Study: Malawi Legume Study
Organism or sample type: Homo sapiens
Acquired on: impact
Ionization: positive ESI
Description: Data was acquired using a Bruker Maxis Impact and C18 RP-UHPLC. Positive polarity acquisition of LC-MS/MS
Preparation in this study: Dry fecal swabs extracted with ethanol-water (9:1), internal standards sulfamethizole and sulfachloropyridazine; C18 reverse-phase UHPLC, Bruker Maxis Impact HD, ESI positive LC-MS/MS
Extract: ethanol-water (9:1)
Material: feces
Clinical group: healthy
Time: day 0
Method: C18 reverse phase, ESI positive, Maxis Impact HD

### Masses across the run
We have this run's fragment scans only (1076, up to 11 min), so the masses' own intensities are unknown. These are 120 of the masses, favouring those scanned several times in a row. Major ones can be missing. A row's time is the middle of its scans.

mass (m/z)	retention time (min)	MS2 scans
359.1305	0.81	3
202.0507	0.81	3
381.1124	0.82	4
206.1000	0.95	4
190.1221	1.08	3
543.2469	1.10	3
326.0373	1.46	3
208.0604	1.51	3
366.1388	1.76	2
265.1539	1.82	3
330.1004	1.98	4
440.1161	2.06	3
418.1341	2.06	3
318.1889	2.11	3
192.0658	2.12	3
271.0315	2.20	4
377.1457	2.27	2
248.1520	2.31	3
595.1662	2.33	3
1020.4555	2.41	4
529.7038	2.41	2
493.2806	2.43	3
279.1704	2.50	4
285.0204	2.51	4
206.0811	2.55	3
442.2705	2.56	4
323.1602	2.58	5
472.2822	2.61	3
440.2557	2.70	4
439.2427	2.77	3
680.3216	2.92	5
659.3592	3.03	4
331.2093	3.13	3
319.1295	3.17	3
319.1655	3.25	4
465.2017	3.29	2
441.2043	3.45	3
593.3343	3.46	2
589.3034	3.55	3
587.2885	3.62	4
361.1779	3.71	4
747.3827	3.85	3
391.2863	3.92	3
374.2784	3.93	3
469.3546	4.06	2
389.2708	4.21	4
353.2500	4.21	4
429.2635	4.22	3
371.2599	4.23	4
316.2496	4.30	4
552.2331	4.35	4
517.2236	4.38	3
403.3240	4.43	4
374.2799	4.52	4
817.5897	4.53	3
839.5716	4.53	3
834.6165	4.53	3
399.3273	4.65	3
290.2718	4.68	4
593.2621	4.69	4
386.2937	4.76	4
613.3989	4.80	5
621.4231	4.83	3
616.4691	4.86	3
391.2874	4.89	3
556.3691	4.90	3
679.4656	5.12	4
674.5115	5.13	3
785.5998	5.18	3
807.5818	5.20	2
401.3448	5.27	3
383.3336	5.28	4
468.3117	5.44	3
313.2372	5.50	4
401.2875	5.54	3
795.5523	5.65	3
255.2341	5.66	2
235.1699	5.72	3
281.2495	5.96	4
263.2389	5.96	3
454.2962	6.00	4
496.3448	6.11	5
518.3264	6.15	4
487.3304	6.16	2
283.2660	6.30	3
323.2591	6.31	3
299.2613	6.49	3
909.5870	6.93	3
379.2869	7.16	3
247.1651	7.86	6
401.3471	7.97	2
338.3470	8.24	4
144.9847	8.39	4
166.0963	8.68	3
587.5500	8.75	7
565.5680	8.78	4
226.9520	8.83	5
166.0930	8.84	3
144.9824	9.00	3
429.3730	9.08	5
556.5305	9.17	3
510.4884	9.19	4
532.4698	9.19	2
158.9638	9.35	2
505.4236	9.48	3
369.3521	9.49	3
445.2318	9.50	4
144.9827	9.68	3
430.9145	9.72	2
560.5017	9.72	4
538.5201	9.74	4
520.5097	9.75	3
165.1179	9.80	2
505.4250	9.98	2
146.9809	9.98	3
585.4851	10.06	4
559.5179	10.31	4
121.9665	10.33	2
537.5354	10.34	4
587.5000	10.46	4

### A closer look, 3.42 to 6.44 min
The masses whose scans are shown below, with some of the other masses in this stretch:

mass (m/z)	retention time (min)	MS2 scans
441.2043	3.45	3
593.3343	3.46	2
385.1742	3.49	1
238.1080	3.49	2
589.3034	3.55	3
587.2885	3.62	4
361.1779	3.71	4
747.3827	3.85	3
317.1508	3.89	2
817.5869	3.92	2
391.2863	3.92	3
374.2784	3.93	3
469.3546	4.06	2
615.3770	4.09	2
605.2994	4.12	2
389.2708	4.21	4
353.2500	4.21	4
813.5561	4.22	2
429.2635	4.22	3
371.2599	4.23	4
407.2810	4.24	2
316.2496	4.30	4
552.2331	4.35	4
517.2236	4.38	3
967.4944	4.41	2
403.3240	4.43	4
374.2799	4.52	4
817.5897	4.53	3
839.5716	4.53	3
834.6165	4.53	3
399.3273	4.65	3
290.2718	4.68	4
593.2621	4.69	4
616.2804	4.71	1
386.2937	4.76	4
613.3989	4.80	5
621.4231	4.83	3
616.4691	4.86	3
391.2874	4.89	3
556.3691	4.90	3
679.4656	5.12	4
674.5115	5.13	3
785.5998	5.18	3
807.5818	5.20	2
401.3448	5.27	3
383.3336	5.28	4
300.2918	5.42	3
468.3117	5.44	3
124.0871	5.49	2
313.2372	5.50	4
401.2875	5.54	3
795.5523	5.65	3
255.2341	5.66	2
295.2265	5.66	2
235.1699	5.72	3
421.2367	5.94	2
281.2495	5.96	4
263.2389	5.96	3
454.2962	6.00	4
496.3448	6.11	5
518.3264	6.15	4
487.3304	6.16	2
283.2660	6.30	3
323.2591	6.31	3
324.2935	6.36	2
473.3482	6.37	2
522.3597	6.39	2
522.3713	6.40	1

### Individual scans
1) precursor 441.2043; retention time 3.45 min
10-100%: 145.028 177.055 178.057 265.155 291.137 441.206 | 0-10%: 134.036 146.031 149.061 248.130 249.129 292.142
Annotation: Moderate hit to Diferuloyl putrescine, COc1cc(C=CC(=O)NCCCCNC(=O)C=Cc2ccc(O)c(OC)c2)ccc1O; C24H28N2O6 as [M+H]+. The formula is firmer than the structure. Class: Benzenoids > Phenols.
Fragment ions:
  145.028: C9H5O2+
  149.061: C9H9O2+
  177.055: C10H9O3+
  248.130: C14H18NO3+ (loss of C10H11NO3)
  249.129: C18H17O+ (loss of C6H12N2O5)
  265.155: C14H21N2O3+ (loss of C10H8O3)
  441.206: C24H29N2O6+ (precursor)

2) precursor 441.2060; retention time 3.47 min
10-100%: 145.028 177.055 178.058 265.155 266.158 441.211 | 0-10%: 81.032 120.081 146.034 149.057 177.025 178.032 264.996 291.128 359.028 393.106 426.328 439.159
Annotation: Tentative: Diferuloyl putrescine (C24H28N2O6, [M+H]+), C(CCNC(=O)C=Cc1ccc(O)c(OC)c1)CNC(=O)C=Cc1ccc(O)c(OC)c1, or a close isomer. Class: Phenols.
Fragment ions:
  145.028: C9H5O2+
  149.057: C4H9N2O4+
  177.055: C10H9O3+
  265.155: C14H21N2O3+ (loss of C10H8O3)

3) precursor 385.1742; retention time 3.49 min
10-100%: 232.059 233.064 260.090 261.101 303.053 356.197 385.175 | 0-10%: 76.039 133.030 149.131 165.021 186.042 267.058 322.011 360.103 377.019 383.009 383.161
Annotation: Ion formula probably C21H25N2O5+. This scan alone may not settle the call.

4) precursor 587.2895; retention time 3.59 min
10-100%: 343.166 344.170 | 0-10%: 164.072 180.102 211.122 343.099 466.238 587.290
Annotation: C33H39N4O6+; most likely C33H38N4O6 as [M+H]+. No structure assigned. Estimated probability 0.98. Likely class: Tetrapyrroles and derivatives.
Possible structures for C33H38N4O6 [M+H]+ (probability):
  0.13 C=CC1=C(C)C(Cc2[nH]c(C=C3N=C(CC4NC(=O)C(C)=C4C=C)C(C)=C3CCC(=O)O)c(CCC(=O)O)c2C)NC1=O (in silico)
  0.87 something else

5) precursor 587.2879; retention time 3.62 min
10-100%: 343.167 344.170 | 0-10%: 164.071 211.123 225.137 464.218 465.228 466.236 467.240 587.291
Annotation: C33H39N4O6+; most likely C33H38N4O6 as [M+H]+. No structure assigned. Estimated probability 0.98.
Possible structures for C33H38N4O6 [M+H]+ (probability):
  0.13 C=CC1=C(C)C(Cc2[nH]c(C=C3N=C(CC4NC(=O)C(C)=C4C=C)C(C)=C3CCC(=O)O)c(CCC(=O)O)c2C)NC1=O (in silico)
  0.87 something else
Fragment ions:
  164.071: C9H10NO2+
  211.123: C14H15N2+
  587.291: C33H39N4O6+ (precursor)

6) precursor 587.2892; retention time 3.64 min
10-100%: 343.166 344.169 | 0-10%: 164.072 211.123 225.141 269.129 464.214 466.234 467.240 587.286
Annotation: C33H39N4O6+; most likely C33H38N4O6 as [M+H]+. No structure assigned. Estimated probability 0.98. Likely class: Tetrapyrroles and derivatives.
Possible structures for C33H38N4O6 [M+H]+ (probability):
  0.13 C=CC1=C(C)C(Cc2[nH]c(C=C3N=C(CC4NC(=O)C(C)=C4C=C)C(C)=C3CCC(=O)O)c(CCC(=O)O)c2C)NC1=O (in silico)
  0.87 something else
Fragment ions:
  164.072: C9H10NO2+
  211.123: C14H15N2+
  587.286: C33H39N4O6+ (precursor)

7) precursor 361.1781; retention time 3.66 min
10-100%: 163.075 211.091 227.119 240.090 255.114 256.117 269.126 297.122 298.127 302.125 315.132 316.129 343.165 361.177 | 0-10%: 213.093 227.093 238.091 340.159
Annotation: C19H25N2O5+; most likely C19H24N2O5 as [M+H]+. No structure assigned. Estimated probability 0.91.
Fragment ions:
  163.075: C10H11O2+ (loss of C9H14N2O3)
  213.093: C14H13O2+ (loss of C5H12N2O3)
  227.093: C11H15O5+ (loss of C8H10N2)
  227.119: C14H15N2O+ (loss of C5H10O4)
  255.114: C15H15N2O2+ (loss of C4H10O3)
  297.122: C17H17N2O3+
  315.132: C17H19N2O4+ (loss of C2H6O)
  343.165: C19H23N2O4+ (loss of H2O)
  361.177: C19H25N2O5+ (precursor)

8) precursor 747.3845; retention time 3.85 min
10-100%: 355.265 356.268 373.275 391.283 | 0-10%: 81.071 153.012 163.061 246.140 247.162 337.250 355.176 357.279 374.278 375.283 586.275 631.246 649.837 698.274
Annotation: C36H59O16+; most likely C36H58O16 as [M+H]+. No structure assigned. Estimated probability 0.94.
Possible structures for C36H58O16 [M+H]+ (probability):
  0.09 CC(CCC(=O)O)C1CCC2C3C(O)CC4CC(OC5OC(C(=O)O)C(OC6OC(CO)C(O)C(O)C6O)C(O)C5O)CCC4(C)C3CC(O)C12C (in silico)
  0.07 CC(CCC(=O)O)C1CCC2C3C(O)CC4CC(OC5OC(C(=O)O)C(O)C(OC6OC(CO)C(O)C(O)C6O)C5O)CCC4(C)C3CC(O)C12C (in silico)
  0.84 something else
Fragment ions:
  163.061: C6H11O5+
  337.250: C24H33O+
  355.176: C18H27O7+
  355.265: C24H35O2+
  357.279: C24H37O2+
  373.275: C24H37O3+
  391.283: C24H39O4+

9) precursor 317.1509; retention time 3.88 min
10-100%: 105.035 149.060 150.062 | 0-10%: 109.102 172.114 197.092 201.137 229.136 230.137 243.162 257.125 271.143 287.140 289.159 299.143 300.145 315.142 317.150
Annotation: C17H21N2O4+; most likely C17H20N2O4 as [M+H]+. No structure assigned. Estimated probability 0.79.
Fragment ions:
  105.035: C7H5O+
  149.060: C9H9O2+ (loss of C8H12N2O2)
  229.136: C14H17N2O+ (loss of C3H4O3)
  271.143: C16H19N2O2+ (loss of CH2O2)
  317.150: C17H21N2O4+ (precursor)

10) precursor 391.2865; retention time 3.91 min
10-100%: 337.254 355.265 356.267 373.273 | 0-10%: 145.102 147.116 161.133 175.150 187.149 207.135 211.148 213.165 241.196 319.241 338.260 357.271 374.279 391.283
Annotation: Composition C24H39O4+; not identified further. Estimated probability 1.00. Likely class: Steroids and steroid derivatives.
Fragment ions:
  145.102: C11H13+
  147.116: C11H15+
  161.133: C12H17+
  213.165: C16H21+ (loss of C8H18O4)
  319.241: C24H31+
  337.254: C24H33O+ (loss of 3 H2O)
  355.265: C24H35O2+ (loss of 2 H2O)
  373.273: C24H37O3+ (loss of H2O)
  391.283: C24H39O4+ (precursor)

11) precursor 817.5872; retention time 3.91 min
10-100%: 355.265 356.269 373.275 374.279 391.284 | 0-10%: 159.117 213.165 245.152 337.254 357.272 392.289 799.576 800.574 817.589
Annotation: Composition C48H81O10+; not identified further. Estimated probability 1.00. Likely class: Steroids and steroid derivatives.
Fragment ions:
  337.254: C24H33O+
  355.265: C24H35O2+
  373.275: C24H37O3+
  391.284: C24H39O4+
  817.589: C48H81O10+ (precursor)

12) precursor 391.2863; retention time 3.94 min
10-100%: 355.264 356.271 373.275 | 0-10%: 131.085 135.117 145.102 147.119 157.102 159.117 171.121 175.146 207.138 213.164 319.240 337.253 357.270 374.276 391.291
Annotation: Composition C24H39O4+; not identified further. Estimated probability 1.00. Likely class: Steroids and steroid derivatives.
Fragment ions:
  131.085: C10H11+
  135.117: C10H15+
  145.102: C11H13+
  157.102: C12H13+
  159.117: C12H15+
  175.146: C13H19+
  213.164: C16H21+ (loss of C8H18O4)
  337.253: C24H33O+ (loss of 3 H2O)
  355.264: C24H35O2+ (loss of 2 H2O)
  373.275: C24H37O3+ (loss of H2O)

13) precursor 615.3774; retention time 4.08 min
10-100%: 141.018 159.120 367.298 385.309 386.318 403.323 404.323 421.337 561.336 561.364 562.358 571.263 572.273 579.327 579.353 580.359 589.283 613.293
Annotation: Composition C32H55O11+; not identified further. Estimated probability 0.97.
Fragment ions:
  141.018: C6H5O4+
  385.309: C26H41O2+
  403.323: C26H43O3+
  561.336: C32H49O8+ (loss of 3 H2O)
  561.364: C29H53O10+ (loss of C3H2O)
  579.353: C32H51O9+ (loss of 2 H2O)

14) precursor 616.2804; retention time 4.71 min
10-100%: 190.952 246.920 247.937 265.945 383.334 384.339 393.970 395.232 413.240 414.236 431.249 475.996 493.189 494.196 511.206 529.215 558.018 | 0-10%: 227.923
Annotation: Ion formula probably C33H43KN3O6+. This ion alone may not settle the call. Estimated probability 0.53.
Fragment ions:
  494.196: C26H33KNO6+ (loss of C7H10N2)
  529.215: C29H34KN2O5+ (loss of C4H9NO)

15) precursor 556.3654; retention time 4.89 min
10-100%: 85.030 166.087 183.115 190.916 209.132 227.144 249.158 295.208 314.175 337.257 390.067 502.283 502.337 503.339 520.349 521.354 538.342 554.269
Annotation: Composition C33H50NO6+; not identified further. Estimated probability 0.94. Likely class: Steroids and steroid derivatives.
Possible structures for C33H49NO6 [M+H]+ (probability):
  0.16 Phe-CA, CC(CCC(=O)NC(Cc1ccccc1)C(=O)O)C1CCC2C3C(O)CC4CC(O)CCC4(C)C3CC(O)C12C
  0.07 CCOC(=O)c1ccc(NC(=O)CCC(C)C2CCC3C4C(O)CC5CC(O)CCC5(C)C4CC(O)C23C)cc1
  0.05 COC(=O)C(NC(=O)CCC(C)C1CCC2C3C(O)CC4CC(O)CCC4(C)C3CC(O)C12C)c1ccccc1
  0.72 something else
Fragment ions:
  85.030: C4H5O2+
  166.087: C9H12NO2+
  183.115: C14H15+
  209.132: C16H17+
  227.144: C16H19O+
  314.175: C19H24NO3+
  337.257: C17H37O6+
  502.337: C33H44NO3+ (loss of 3 H2O)

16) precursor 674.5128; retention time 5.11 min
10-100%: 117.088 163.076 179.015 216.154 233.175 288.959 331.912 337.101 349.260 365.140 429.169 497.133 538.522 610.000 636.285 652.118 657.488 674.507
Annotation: Ion formula probably C33H72NO12+. This scan alone may not settle the call.

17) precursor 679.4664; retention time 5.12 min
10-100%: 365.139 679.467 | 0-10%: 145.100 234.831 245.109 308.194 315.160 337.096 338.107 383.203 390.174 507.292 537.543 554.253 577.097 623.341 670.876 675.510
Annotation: Ion formula probably C33H68NaO12+. This ion alone may not settle the call.

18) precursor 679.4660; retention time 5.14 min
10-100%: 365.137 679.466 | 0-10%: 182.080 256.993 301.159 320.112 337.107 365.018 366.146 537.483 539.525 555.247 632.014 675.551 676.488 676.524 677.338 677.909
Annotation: Ion formula probably C33H68NaO12+. This ion alone may not settle the call.

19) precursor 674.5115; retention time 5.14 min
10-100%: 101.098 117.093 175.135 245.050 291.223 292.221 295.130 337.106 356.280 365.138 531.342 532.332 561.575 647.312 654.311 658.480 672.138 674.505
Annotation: Ion formula probably C33H72NO12+. This scan alone may not settle the call.

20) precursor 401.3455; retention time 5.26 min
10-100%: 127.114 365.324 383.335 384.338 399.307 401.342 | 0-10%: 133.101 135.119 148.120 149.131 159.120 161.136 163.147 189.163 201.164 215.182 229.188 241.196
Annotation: Tentatively 24-oxocholesterol (LMST01010133), CC(C)C(=O)CCC(C)C1CCC2C3CC=C4CC(O)CCC4(C)C3CCC12C or a related isomer (C27H44O2, [M+H]+). Estimated probability 0.56. Likely class: Steroids and steroid derivatives.
Possible structures for C27H44O2 [M+H]+ (probability):
  0.26 24-oxocholesterol (LMST01010133), CC(C)C(=O)CCC(C)C1CCC2C3CC=C4CC(O)CCC4(C)C3CCC12C
  0.74 something else
Fragment ions:
  133.101: C10H13+
  149.131: C11H17+
  163.147: C12H19+
  189.163: C14H21+
  201.164: C15H21+
  365.324: C27H41+ (loss of 2 H2O)
  383.335: C27H43O+ (loss of H2O)
  401.342: C27H45O2+ (precursor)

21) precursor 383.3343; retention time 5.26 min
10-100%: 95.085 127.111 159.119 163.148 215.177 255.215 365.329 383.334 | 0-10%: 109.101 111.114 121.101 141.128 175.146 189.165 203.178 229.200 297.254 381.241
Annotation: Composition C27H43O+; not identified further. This scan alone may not settle the call. Estimated probability 0.97.
Possible structures for C27H42O [M+H]+ (probability):
  0.24 7-dehydrodesmosterol, CC(C)=CCCC(C)C1CCC2C3=CC=C4CC(O)CCC4(C)C3CCC21C
  0.05 CC(C)=CC=CC(C)C1CCC2C3CC=C4CC(O)CCC4(C)C3CCC12C
  0.03 CC(C)C(=O)CCC(C)C1CCC2C3CC=C4C=CCCC4(C)C3CCC12C
  0.03 CC(CC1=CCCC1)C1CCC2C3CC=C4CC(O)CCC4(C)C3CCC12C
  0.65 something else
Fragment ions:
  95.085: C7H11+
  109.101: C8H13+
  121.101: C9H13+
  127.111: C8H15O+
  141.128: C9H17O+
  163.148: C12H19+
  175.146: C13H19+
  189.165: C14H21+ (loss of C13H22O)
  203.178: C15H23+ (loss of C12H20O)
  215.177: C16H23+ (loss of C11H20O)
  383.334: C27H43O+ (precursor)

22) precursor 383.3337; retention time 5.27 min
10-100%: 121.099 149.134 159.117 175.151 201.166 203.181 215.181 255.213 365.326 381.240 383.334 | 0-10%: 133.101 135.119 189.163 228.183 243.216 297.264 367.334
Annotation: Composition C27H43O+; not identified further. Estimated probability 0.98.
Possible structures for C27H42O [M+H]+ (probability):
  0.11 7-dehydrodesmosterol, CC(C)=CCCC(C)C1CCC2C3=CC=C4CC(O)CCC4(C)C3CCC21C
  0.07 cholest-5-en-23-yn-3beta-ol, CC(C)C#CCC(C)C1CCC2C3CC=C4CC(O)CCC4(C)C3CCC12C
  0.05 CC(C)C(=O)CCC(C)C1CCC2C3CC=C4C=CCCC4(C)C3CCC12C
  0.77 something else
Fragment ions:
  121.099: C9H13+
  133.101: C10H13+
  149.134: C11H17+
  159.117: C12H15+
  189.163: C14H21+ (loss of C13H22O)
  201.166: C15H21+ (loss of C12H22O)
  203.181: C15H23+ (loss of C12H20O)
  215.181: C16H23+ (loss of C11H20O)
  255.213: C19H27+ (loss of C8H16O)
  383.334: C27H43O+ (precursor)

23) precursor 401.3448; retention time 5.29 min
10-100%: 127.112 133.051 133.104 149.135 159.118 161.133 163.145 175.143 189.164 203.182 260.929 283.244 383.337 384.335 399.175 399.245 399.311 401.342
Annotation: Ion formula probably C27H45O2+.

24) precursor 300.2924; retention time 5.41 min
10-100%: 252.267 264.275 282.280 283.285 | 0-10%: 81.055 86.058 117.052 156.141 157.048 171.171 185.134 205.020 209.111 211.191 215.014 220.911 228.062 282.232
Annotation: C18H38NO2+; most likely C18H37NO2 as [M+H]+. No structure assigned. Estimated probability 0.77.
Fragment ions:
  252.267: C17H34N+ (loss of CH4O2)
  282.280: C18H36NO+ (loss of H2O)

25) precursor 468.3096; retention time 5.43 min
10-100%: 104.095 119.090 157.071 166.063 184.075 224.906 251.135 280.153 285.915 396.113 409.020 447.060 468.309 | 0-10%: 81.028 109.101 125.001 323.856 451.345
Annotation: Ion formula probably C22H47NO7P+. Estimated probability 0.70. Likely class: Glycerophospholipids.
Fragment ions:
  109.101: C8H13+
  125.001: C2H6O4P+
  166.063: C5H13NO3P+
  468.309: C22H47NO7P+ (precursor)

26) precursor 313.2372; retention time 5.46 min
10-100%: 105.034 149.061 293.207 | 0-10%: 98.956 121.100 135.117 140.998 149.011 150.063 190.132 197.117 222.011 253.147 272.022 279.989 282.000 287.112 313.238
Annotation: C18H33O4+; most likely C18H32O4 as [M+H]+. No structure assigned. This scan alone may not settle the call. Estimated probability 0.71.
Fragment ions:
  105.034: C7H5O+
  135.117: C10H15+ (loss of C8H18O4)
  149.061: C9H9O2+
  313.238: C18H33O4+ (precursor)

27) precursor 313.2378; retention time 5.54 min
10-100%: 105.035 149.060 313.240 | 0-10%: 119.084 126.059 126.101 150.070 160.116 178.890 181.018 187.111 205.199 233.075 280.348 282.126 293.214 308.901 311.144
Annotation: Ion formula probably C18H33O4+. This scan alone may not settle the call. Estimated probability 0.84.
Fragment ions:
  105.035: C7H5O+
  149.060: C9H9O2+
  313.240: C18H33O4+ (precursor)

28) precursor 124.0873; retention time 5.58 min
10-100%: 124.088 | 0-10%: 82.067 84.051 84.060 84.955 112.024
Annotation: Ion formula probably C6H10N3+.

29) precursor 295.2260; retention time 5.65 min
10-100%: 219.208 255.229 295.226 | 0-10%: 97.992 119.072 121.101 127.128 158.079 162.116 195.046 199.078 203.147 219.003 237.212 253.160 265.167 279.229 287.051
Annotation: Ion formula probably C18H31O3+. This scan alone may not settle the call.

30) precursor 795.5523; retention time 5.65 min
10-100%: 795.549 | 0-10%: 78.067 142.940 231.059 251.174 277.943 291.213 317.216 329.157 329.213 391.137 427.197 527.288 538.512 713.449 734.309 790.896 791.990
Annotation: Ion formula probably C39H80NaO14+. This ion alone may not settle the call.

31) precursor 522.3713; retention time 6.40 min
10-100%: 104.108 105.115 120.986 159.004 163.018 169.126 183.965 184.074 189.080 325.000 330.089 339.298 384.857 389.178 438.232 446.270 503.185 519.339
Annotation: Low-mass fragments fit 104.108 C5H14NO+. Often a marker: 104.108 (choline); isomers are possible. No confident formula. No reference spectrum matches.

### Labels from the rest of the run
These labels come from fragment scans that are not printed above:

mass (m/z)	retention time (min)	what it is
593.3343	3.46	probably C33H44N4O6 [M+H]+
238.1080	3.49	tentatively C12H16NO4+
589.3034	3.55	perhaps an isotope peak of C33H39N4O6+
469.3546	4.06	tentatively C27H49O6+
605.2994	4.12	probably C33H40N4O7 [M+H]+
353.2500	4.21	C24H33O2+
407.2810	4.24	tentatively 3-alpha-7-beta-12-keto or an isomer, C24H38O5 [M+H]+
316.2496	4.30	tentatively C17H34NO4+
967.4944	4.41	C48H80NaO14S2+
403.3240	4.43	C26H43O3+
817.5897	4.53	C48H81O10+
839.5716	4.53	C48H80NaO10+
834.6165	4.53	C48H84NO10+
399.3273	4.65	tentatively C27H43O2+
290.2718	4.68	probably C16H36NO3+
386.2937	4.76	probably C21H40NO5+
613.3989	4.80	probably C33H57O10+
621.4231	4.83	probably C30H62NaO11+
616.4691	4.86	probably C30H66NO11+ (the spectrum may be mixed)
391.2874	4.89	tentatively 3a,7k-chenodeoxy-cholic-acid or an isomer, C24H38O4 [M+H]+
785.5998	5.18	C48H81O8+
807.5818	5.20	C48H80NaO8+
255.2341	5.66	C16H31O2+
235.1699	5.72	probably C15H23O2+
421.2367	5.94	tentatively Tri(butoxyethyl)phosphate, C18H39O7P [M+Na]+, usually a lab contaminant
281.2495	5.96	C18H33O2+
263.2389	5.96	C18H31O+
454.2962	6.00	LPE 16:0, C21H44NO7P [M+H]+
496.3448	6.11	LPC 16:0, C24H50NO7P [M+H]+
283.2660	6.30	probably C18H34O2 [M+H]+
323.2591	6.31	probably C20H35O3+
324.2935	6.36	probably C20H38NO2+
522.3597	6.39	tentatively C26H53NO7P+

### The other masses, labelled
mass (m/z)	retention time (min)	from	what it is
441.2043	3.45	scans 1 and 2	tentatively Diferuloyl putrescine or an isomer, C24H28N2O6 [M+H]+
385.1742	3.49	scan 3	tentatively C21H25N2O5+
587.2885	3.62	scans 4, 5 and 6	probably C33H38N4O6 [M+H]+
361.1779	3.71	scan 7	probably C19H24N2O5 [M+H]+
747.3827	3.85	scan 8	probably C36H58O16 [M+H]+
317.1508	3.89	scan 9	probably C17H20N2O4 [M+H]+
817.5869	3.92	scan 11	C48H81O10+
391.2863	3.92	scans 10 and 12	C24H39O4+
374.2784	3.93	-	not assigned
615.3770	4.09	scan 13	C32H55O11+
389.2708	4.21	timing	probably [M+H-H2O]+ of the molecule that gives 407.2810 (tentatively 3-alpha-7-beta-12-keto or an isomer)
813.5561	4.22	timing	probably [2M+H]+ of the molecule that gives 407.2810 (tentatively 3-alpha-7-beta-12-keto or an isomer)
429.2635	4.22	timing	probably [M+Na]+ of the molecule that gives 407.2810 (tentatively 3-alpha-7-beta-12-keto or an isomer)
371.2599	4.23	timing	probably [M+H-2H2O]+ of the molecule that gives 407.2810 (tentatively 3-alpha-7-beta-12-keto or an isomer)
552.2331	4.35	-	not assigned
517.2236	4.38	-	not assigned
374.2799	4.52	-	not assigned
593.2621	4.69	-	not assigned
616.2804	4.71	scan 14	tentatively C33H43KN3O6+
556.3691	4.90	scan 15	C33H50NO6+
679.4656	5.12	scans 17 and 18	tentatively C33H68NaO12+
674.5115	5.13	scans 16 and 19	tentatively C33H72NO12+
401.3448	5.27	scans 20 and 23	tentatively 24-oxocholesterol (LMST01010133) or an isomer, C27H44O2 [M+H]+
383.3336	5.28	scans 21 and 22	probably C27H43O+
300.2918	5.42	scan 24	probably C18H37NO2 [M+H]+
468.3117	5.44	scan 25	tentatively C22H47NO7P+
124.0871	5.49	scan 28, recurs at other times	tentatively C6H10N3+ (perhaps background, or a peak's tail)
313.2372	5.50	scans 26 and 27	probably C18H32O4 [M+H]+
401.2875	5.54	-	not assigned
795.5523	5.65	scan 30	tentatively C39H80NaO14+
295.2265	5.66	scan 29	tentatively C18H31O3+
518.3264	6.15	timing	probably [M+Na]+ of the molecule that gives 496.3448 (LPC 16:0)
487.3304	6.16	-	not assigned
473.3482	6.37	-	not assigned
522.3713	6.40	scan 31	not assigned

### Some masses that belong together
- At 4.24 min, 5 masses probably come from one molecule, tentatively 3-alpha-7-beta-12-keto or an isomer (C24H38O5): 407.2810 [M+H]+, 429.2635 [M+Na]+, 389.2708 [M+H-H2O]+, 371.2599 [M+H-2H2O]+ and 813.5561 [2M+H]+.
- At 6.11 min, 2 masses probably come from one molecule, LPC 16:0 (C24H50NO7P): 496.3448 [M+H]+ and 518.3264 [M+Na]+.